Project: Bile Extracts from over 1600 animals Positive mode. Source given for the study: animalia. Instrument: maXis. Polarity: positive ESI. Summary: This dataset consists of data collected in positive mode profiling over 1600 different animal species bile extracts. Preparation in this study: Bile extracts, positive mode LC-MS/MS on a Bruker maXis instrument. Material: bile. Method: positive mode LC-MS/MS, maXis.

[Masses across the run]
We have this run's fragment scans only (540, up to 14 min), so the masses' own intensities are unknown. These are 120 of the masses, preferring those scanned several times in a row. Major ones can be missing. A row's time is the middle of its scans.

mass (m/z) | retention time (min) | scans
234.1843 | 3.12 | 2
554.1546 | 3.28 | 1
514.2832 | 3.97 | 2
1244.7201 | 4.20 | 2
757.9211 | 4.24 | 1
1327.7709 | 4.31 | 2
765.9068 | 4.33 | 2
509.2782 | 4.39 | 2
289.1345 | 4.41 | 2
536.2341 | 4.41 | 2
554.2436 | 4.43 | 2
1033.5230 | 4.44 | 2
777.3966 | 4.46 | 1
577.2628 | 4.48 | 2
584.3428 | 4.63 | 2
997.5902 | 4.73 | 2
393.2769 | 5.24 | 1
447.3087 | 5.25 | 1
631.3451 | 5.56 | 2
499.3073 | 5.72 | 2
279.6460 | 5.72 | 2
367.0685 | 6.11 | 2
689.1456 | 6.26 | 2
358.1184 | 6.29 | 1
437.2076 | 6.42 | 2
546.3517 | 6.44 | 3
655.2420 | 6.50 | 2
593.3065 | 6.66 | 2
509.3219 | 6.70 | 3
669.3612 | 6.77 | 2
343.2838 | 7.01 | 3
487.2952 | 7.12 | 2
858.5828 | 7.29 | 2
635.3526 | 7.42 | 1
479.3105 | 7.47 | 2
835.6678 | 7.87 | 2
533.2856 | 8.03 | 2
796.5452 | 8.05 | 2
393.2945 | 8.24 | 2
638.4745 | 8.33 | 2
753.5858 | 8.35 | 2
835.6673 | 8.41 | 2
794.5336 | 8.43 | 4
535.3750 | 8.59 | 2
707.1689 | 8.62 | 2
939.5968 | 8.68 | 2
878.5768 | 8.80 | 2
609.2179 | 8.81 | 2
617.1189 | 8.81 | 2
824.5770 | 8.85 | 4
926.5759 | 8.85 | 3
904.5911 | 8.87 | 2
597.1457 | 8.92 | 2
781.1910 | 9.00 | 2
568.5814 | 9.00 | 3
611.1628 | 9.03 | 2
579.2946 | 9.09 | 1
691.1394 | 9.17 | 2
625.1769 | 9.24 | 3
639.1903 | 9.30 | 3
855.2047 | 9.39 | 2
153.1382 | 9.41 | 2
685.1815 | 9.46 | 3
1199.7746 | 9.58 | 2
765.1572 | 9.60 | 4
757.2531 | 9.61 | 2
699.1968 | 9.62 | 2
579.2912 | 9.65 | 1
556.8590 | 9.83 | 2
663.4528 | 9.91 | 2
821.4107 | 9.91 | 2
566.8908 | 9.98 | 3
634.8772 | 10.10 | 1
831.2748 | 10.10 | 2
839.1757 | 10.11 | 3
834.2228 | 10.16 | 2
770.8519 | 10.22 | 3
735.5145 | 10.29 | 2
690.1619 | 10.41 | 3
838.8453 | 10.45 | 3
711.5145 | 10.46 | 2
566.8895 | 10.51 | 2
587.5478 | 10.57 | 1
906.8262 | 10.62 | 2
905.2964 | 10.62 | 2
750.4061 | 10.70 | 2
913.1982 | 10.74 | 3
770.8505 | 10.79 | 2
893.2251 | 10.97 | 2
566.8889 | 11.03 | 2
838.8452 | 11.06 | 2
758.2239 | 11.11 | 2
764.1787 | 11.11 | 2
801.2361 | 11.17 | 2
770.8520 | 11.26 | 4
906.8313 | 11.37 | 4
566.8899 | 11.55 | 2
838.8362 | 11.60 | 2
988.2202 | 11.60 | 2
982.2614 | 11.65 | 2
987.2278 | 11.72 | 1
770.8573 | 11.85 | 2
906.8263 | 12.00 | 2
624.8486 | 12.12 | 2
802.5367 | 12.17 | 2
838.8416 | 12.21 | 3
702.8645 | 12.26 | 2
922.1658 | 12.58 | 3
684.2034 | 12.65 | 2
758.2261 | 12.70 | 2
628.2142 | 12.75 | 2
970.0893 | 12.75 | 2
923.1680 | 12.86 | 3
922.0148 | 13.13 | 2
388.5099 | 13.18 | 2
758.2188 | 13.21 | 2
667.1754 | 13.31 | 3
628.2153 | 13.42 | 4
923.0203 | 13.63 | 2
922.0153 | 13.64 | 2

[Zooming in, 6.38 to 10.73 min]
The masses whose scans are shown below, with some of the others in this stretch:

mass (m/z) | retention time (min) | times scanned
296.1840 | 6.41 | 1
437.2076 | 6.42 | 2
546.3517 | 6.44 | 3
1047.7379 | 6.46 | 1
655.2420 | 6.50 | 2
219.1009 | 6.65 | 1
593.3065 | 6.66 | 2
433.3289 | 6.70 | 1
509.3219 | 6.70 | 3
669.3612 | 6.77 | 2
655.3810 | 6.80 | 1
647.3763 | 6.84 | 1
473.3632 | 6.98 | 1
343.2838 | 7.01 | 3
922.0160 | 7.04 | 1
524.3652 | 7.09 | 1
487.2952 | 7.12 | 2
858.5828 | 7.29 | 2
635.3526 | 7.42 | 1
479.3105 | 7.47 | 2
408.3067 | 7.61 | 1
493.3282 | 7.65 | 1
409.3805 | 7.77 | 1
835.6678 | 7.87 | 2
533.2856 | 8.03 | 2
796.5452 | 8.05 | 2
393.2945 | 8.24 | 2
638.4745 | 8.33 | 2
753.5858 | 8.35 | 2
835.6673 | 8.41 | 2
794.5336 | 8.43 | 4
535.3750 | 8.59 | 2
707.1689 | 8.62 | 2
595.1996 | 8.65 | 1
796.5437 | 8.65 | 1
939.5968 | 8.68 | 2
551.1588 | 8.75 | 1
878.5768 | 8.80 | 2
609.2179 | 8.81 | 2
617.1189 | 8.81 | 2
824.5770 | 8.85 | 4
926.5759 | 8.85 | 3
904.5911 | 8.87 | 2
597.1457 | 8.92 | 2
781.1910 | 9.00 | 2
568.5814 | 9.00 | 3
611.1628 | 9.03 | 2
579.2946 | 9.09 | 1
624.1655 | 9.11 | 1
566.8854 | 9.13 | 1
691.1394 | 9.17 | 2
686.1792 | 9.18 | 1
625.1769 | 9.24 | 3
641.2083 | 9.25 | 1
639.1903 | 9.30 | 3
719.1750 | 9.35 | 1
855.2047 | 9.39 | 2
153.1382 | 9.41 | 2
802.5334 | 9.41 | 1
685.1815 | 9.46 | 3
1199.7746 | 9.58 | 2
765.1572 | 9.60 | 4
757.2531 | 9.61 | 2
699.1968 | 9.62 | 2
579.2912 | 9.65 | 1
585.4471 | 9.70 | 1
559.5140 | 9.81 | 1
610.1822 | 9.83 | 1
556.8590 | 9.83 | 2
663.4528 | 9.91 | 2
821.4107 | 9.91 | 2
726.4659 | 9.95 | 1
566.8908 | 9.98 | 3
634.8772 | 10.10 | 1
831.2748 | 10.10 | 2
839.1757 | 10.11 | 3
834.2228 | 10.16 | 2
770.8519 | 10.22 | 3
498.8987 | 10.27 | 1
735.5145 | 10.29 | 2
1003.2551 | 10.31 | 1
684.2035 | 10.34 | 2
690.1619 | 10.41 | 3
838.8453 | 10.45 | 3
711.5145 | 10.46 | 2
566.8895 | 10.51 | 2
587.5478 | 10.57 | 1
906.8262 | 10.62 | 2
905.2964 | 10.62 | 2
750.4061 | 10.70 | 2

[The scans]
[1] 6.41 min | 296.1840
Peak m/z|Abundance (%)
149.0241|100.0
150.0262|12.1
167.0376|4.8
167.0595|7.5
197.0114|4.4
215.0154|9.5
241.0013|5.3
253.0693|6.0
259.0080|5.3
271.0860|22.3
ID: The ion is C16H26NO4+.

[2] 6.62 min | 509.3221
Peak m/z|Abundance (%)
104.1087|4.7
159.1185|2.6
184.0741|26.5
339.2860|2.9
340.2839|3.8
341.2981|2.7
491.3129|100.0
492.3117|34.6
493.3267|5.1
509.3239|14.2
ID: Neutral losses: H2O to 491.3129. Tentative composition C30H46NaO5+.

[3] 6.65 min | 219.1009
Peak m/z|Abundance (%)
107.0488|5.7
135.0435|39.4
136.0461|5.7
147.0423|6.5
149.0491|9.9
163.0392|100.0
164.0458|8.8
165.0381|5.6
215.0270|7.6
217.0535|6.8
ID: Assigned ions: 163.0392 C9H7O3+, 135.0435 C8H7O2+. The ion is C13H15O3+.

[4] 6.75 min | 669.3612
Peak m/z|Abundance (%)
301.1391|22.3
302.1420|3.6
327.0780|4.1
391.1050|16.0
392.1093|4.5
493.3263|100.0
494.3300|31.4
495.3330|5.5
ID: Neutral losses: C6H8O6 to 493.3263. Tentative composition C36H54NaO10+.

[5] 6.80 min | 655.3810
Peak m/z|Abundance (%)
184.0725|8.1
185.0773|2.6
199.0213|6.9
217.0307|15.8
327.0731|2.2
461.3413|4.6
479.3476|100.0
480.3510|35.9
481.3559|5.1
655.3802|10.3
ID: Fragment formulas: 217.0307 C6H10NaO7+, 199.0213 C6H8NaO6+. Likely formula C36H56O9 ([M+Na]+, ion C36H56NaO9+).

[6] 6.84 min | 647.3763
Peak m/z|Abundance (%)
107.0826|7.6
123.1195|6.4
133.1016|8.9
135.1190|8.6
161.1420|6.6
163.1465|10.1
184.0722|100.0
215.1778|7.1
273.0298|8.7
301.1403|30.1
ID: Small ions: 133.1016 C10H13+.

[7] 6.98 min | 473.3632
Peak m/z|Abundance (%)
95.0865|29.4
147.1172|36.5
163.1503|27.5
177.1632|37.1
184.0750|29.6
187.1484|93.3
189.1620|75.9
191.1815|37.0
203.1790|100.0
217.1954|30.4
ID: The ion is C30H49O4+.

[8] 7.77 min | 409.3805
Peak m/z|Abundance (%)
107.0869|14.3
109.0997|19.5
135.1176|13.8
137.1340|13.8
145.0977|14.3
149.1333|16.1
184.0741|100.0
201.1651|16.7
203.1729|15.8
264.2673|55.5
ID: Small ions: 149.1333 C11H17+, 135.1176 C10H15+. Ranked ion formulas (unconfirmed): C25H49N2O2+ 0.13.

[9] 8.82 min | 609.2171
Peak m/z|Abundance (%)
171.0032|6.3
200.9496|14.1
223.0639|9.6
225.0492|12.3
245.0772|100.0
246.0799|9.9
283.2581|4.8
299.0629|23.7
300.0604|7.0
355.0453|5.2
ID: Likely siloxane background ion.

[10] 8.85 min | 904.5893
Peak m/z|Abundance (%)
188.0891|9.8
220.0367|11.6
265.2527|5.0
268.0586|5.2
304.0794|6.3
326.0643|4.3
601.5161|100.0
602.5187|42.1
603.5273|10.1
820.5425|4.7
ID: Likely formula C47H86NO13P ([M+H]+, ion C47H87NO13P+).
Chance of each structure for C47H86NO13P [M+H]+:
  CCCCCC=CCC=CCCCCCCCC(=O)OC(COC(=O)CCCCCCCC=CCCCCCCCC)COP(=O)(O)OCCNCC1(O)OCC(O)C(O)C1O (in silico) (0.10)
  something else (0.90)

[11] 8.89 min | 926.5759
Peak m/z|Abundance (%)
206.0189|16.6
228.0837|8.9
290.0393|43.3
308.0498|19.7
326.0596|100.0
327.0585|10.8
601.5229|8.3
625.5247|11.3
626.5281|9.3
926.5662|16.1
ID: Appears at about the same time as scan 10, and together they fit one molecule, C47H86NO13P, as [M+H]+ there and [M+Na]+ here. Going by this scan only: Likely formula C49H84NO13P ([M+H]+, ion C49H85NO13P+). This scan alone may not settle the call.
Chance of each structure for C49H84NO13P [M+H]+:
  CCC=CCC=CCC=CCC=CCC=CCC=CCCC(=O)OC(COC(=O)CCCCCCCCCCCCCCC)COP(=O)(O)OCCNCC1(O)OCC(O)C(O)C1O (0.35)
  something else (0.65)

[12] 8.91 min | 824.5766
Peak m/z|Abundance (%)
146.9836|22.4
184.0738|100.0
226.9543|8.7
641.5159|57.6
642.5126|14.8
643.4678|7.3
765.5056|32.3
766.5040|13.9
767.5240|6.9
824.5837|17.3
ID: Neutral losses: C3H9N to 765.5056. Tentative composition C44H84NNaO9P+.

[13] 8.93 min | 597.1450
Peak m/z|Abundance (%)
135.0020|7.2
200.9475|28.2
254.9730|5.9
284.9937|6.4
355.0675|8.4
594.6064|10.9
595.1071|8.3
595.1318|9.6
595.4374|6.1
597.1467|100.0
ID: Likely siloxane background ion. This scan alone may not settle the call.

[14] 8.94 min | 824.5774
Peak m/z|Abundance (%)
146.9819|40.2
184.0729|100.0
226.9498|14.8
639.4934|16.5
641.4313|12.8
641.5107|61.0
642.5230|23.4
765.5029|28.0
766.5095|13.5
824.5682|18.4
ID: Neutral losses: C3H9N to 765.5029. Assigned product ions: 765.5029 C41H75NaO9P+, 146.9819 C2H5NaO4P+. Tentative composition C44H84NNaO9P+.

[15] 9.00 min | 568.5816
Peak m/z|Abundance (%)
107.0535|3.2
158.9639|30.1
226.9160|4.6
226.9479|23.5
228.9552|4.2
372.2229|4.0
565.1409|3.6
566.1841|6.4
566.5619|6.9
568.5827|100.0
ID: Likely inorganic or metal-containing ion.

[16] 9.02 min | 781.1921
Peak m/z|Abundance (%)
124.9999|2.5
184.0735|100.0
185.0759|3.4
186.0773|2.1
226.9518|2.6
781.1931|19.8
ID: Likely siloxane background ion. This scan alone may not settle the call.

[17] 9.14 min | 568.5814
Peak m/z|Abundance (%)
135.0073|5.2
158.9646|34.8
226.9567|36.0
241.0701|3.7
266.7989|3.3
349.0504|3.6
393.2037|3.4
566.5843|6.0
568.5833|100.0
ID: Likely inorganic or metal-containing ion. This scan alone may not settle the call.

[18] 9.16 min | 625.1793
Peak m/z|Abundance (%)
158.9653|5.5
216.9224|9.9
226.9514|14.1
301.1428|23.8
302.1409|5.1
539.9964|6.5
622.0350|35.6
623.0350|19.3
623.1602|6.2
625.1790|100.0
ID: Tentative composition C28H33O16+. This scan alone may not settle the call.

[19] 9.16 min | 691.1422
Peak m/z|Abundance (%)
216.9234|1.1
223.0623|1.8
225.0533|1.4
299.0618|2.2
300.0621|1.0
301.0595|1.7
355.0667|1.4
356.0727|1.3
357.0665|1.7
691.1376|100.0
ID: Likely inorganic or metal-containing ion. This scan alone may not settle the call.

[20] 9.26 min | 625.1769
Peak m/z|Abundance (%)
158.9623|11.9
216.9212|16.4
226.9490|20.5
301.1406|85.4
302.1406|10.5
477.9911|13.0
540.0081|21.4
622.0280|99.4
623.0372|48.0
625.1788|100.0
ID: Tentative composition C28H33O16+. This scan alone may not settle the call. Much of the strong signal is not assigned to this ion.

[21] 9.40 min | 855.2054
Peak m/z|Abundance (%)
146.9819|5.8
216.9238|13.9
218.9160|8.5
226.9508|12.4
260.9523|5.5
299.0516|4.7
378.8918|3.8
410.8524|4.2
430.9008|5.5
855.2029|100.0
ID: Tentative composition C42H40NaO18+. This scan alone may not settle the call.

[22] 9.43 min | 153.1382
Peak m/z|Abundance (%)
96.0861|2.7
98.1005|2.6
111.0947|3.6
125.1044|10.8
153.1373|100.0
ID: The ion is C9H17N2+.

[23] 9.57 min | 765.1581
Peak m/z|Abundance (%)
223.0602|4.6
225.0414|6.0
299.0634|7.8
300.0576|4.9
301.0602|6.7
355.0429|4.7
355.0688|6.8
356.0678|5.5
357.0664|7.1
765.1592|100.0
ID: Likely siloxane background ion. This scan alone may not settle the call.

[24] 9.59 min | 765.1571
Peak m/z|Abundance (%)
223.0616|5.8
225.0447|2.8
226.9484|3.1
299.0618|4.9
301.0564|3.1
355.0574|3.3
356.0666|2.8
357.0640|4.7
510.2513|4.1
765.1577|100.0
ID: Likely siloxane background ion. This scan alone may not settle the call.

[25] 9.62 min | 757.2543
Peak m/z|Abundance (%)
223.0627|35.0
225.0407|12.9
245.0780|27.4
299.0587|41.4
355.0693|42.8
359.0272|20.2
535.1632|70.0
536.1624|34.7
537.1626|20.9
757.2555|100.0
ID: Likely siloxane background ion.

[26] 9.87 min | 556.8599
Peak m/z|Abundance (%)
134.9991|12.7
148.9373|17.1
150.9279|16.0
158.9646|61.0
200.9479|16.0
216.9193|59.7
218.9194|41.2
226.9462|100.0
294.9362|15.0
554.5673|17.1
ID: Likely inorganic or metal-containing ion.

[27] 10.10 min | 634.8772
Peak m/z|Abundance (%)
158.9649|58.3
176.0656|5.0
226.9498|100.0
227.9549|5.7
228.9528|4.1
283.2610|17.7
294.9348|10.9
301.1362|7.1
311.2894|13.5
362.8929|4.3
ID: Likely salt cluster ion.

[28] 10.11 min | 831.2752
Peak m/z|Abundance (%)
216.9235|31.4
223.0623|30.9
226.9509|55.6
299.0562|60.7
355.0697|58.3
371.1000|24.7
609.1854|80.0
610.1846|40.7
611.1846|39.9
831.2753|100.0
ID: Likely siloxane background ion. This scan alone may not settle the call.

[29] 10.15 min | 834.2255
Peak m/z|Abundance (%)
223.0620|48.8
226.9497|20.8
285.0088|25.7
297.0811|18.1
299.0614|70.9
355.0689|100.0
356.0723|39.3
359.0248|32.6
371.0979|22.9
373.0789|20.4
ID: Likely siloxane background ion.

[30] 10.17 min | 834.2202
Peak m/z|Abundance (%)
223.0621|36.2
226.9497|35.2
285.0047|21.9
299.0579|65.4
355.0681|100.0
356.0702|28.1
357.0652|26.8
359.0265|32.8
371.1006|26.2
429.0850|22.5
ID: Likely siloxane background ion.

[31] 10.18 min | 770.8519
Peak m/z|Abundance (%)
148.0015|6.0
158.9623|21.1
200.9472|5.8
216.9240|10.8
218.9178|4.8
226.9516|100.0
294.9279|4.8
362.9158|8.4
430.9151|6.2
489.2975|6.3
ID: Likely salt cluster ion. This scan alone may not settle the call.

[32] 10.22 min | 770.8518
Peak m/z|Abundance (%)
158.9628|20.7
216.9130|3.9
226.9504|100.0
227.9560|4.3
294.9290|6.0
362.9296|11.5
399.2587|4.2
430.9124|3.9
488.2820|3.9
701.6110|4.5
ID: Likely salt cluster ion.

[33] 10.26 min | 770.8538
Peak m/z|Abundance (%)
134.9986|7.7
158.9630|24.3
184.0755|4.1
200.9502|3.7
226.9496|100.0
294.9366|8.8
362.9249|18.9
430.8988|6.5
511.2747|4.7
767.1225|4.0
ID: Likely salt cluster ion.

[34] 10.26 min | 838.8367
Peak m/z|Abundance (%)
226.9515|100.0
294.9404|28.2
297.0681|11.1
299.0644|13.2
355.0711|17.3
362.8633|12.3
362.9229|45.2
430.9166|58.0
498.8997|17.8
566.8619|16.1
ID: Likely salt cluster ion. This scan alone may not settle the call.

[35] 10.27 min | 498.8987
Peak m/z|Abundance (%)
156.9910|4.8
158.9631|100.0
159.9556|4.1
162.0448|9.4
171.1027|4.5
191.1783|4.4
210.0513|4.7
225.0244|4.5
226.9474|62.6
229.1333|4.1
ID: Likely salt cluster ion.

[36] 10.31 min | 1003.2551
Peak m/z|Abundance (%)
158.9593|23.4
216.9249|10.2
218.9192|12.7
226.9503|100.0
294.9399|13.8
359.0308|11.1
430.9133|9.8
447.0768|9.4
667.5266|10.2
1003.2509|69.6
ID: Likely siloxane background ion. This scan alone may not settle the call.

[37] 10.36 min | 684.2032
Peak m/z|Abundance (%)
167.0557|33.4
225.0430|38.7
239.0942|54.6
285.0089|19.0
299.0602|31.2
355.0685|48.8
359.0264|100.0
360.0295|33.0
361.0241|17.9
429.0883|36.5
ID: Likely siloxane background ion.

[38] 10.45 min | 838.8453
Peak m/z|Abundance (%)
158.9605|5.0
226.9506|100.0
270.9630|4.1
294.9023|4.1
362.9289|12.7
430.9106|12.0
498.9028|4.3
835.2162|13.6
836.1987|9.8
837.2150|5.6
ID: Likely salt cluster ion: C12H8O20F6Na11+.

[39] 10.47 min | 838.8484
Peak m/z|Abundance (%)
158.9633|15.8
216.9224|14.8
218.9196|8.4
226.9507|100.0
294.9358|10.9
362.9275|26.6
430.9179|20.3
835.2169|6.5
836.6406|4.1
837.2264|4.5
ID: Likely salt cluster ion: C12H8O20F6Na11+.

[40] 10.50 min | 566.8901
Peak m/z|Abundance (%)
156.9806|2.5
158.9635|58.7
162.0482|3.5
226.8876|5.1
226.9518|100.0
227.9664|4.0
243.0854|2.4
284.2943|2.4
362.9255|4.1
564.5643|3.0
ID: Likely salt cluster ion.

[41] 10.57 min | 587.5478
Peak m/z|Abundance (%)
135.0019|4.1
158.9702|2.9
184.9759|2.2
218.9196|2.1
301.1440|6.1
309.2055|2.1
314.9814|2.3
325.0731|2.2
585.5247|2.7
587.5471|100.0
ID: Likely inorganic or metal-containing ion. This scan alone may not settle the call.

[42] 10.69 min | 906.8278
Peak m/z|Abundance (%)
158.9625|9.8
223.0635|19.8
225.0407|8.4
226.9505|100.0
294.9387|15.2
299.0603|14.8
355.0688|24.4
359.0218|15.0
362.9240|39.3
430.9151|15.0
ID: Likely salt cluster ion. This scan alone may not settle the call.

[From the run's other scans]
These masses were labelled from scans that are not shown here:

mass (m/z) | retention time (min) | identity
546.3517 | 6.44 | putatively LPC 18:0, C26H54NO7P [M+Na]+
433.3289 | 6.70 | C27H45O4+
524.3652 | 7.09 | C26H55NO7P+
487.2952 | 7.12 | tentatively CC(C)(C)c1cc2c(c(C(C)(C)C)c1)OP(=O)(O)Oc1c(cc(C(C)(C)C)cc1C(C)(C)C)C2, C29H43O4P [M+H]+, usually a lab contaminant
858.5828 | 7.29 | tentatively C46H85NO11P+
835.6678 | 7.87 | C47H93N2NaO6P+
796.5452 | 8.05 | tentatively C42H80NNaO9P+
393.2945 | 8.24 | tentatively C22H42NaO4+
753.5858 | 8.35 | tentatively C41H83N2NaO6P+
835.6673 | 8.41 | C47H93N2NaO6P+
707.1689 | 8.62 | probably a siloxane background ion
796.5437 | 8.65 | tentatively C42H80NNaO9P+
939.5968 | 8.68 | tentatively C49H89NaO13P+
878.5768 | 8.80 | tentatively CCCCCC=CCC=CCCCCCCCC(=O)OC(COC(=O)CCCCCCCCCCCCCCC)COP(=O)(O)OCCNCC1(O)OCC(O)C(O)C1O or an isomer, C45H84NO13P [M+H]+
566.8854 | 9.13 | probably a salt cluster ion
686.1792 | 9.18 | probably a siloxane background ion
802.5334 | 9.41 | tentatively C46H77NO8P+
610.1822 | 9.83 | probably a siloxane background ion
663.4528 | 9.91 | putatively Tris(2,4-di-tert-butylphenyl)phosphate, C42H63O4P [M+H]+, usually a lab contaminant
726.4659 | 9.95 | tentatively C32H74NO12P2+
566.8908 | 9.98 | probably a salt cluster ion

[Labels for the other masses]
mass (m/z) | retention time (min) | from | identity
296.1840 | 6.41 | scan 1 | C16H26NO4+
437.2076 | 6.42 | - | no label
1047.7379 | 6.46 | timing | probably [2M+H]+ of the molecule that gives 546.3517 (putatively LPC 18:0)
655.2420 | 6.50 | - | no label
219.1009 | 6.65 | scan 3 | C13H15O3+
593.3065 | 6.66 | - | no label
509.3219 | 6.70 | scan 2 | tentatively C30H46NaO5+
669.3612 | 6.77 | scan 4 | tentatively C36H54NaO10+
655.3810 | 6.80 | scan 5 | probably C36H56O9 [M+Na]+
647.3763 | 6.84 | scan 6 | no label
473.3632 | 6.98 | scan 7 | C30H49O4+
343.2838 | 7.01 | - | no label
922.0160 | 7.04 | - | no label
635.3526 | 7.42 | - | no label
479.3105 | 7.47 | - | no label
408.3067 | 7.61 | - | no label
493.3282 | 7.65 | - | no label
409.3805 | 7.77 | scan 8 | no label
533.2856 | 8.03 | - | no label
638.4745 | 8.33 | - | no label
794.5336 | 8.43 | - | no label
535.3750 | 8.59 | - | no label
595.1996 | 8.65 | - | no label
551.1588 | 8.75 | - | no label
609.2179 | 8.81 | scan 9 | probably a siloxane background ion
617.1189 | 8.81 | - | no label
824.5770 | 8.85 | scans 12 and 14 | tentatively C44H84NNaO9P+
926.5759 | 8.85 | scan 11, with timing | probably C49H84NO13P [M+H]+, though it may just be [M+Na]+ of the molecule that gives 904.5911 (C47H86NO13P)
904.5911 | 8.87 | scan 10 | probably C47H86NO13P [M+H]+
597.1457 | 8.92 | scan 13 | probably a siloxane background ion
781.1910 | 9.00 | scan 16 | probably a siloxane background ion
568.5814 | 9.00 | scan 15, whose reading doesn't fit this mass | no label
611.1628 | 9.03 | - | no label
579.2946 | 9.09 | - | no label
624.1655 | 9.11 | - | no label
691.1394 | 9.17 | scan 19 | probably an inorganic or metal-containing ion
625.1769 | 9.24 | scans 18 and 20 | tentatively C28H33O16+
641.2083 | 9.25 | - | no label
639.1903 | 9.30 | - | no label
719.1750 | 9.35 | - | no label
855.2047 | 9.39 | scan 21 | tentatively C42H40NaO18+
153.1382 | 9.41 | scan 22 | probably C9H17N2+
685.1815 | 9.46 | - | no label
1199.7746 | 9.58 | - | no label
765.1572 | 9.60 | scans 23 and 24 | probably a siloxane background ion
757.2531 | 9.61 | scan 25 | probably a siloxane background ion
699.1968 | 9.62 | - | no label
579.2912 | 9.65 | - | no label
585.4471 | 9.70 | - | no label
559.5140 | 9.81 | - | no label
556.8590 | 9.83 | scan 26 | probably an inorganic or metal-containing ion
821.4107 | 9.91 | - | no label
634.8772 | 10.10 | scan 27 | probably a salt cluster ion
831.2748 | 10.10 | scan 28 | probably a siloxane background ion
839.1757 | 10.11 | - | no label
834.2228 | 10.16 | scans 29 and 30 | probably a siloxane background ion
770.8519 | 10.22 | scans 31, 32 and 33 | probably a salt cluster ion
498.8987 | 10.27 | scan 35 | probably a salt cluster ion
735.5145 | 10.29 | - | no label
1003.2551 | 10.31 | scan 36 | probably a siloxane background ion
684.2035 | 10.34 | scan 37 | probably a siloxane background ion
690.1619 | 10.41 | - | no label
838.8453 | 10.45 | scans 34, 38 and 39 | probably a salt cluster ion
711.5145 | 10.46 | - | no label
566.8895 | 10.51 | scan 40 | probably a salt cluster ion
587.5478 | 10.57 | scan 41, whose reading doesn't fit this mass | no label
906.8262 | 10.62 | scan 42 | probably a salt cluster ion
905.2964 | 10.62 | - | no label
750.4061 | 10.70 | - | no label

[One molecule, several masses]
- At 6.44 min, 2 masses probably come from one molecule, putatively LPC 18:0 (C26H54NO7P): 546.3517 [M+Na]+ and 1047.7379 [2M+H]+.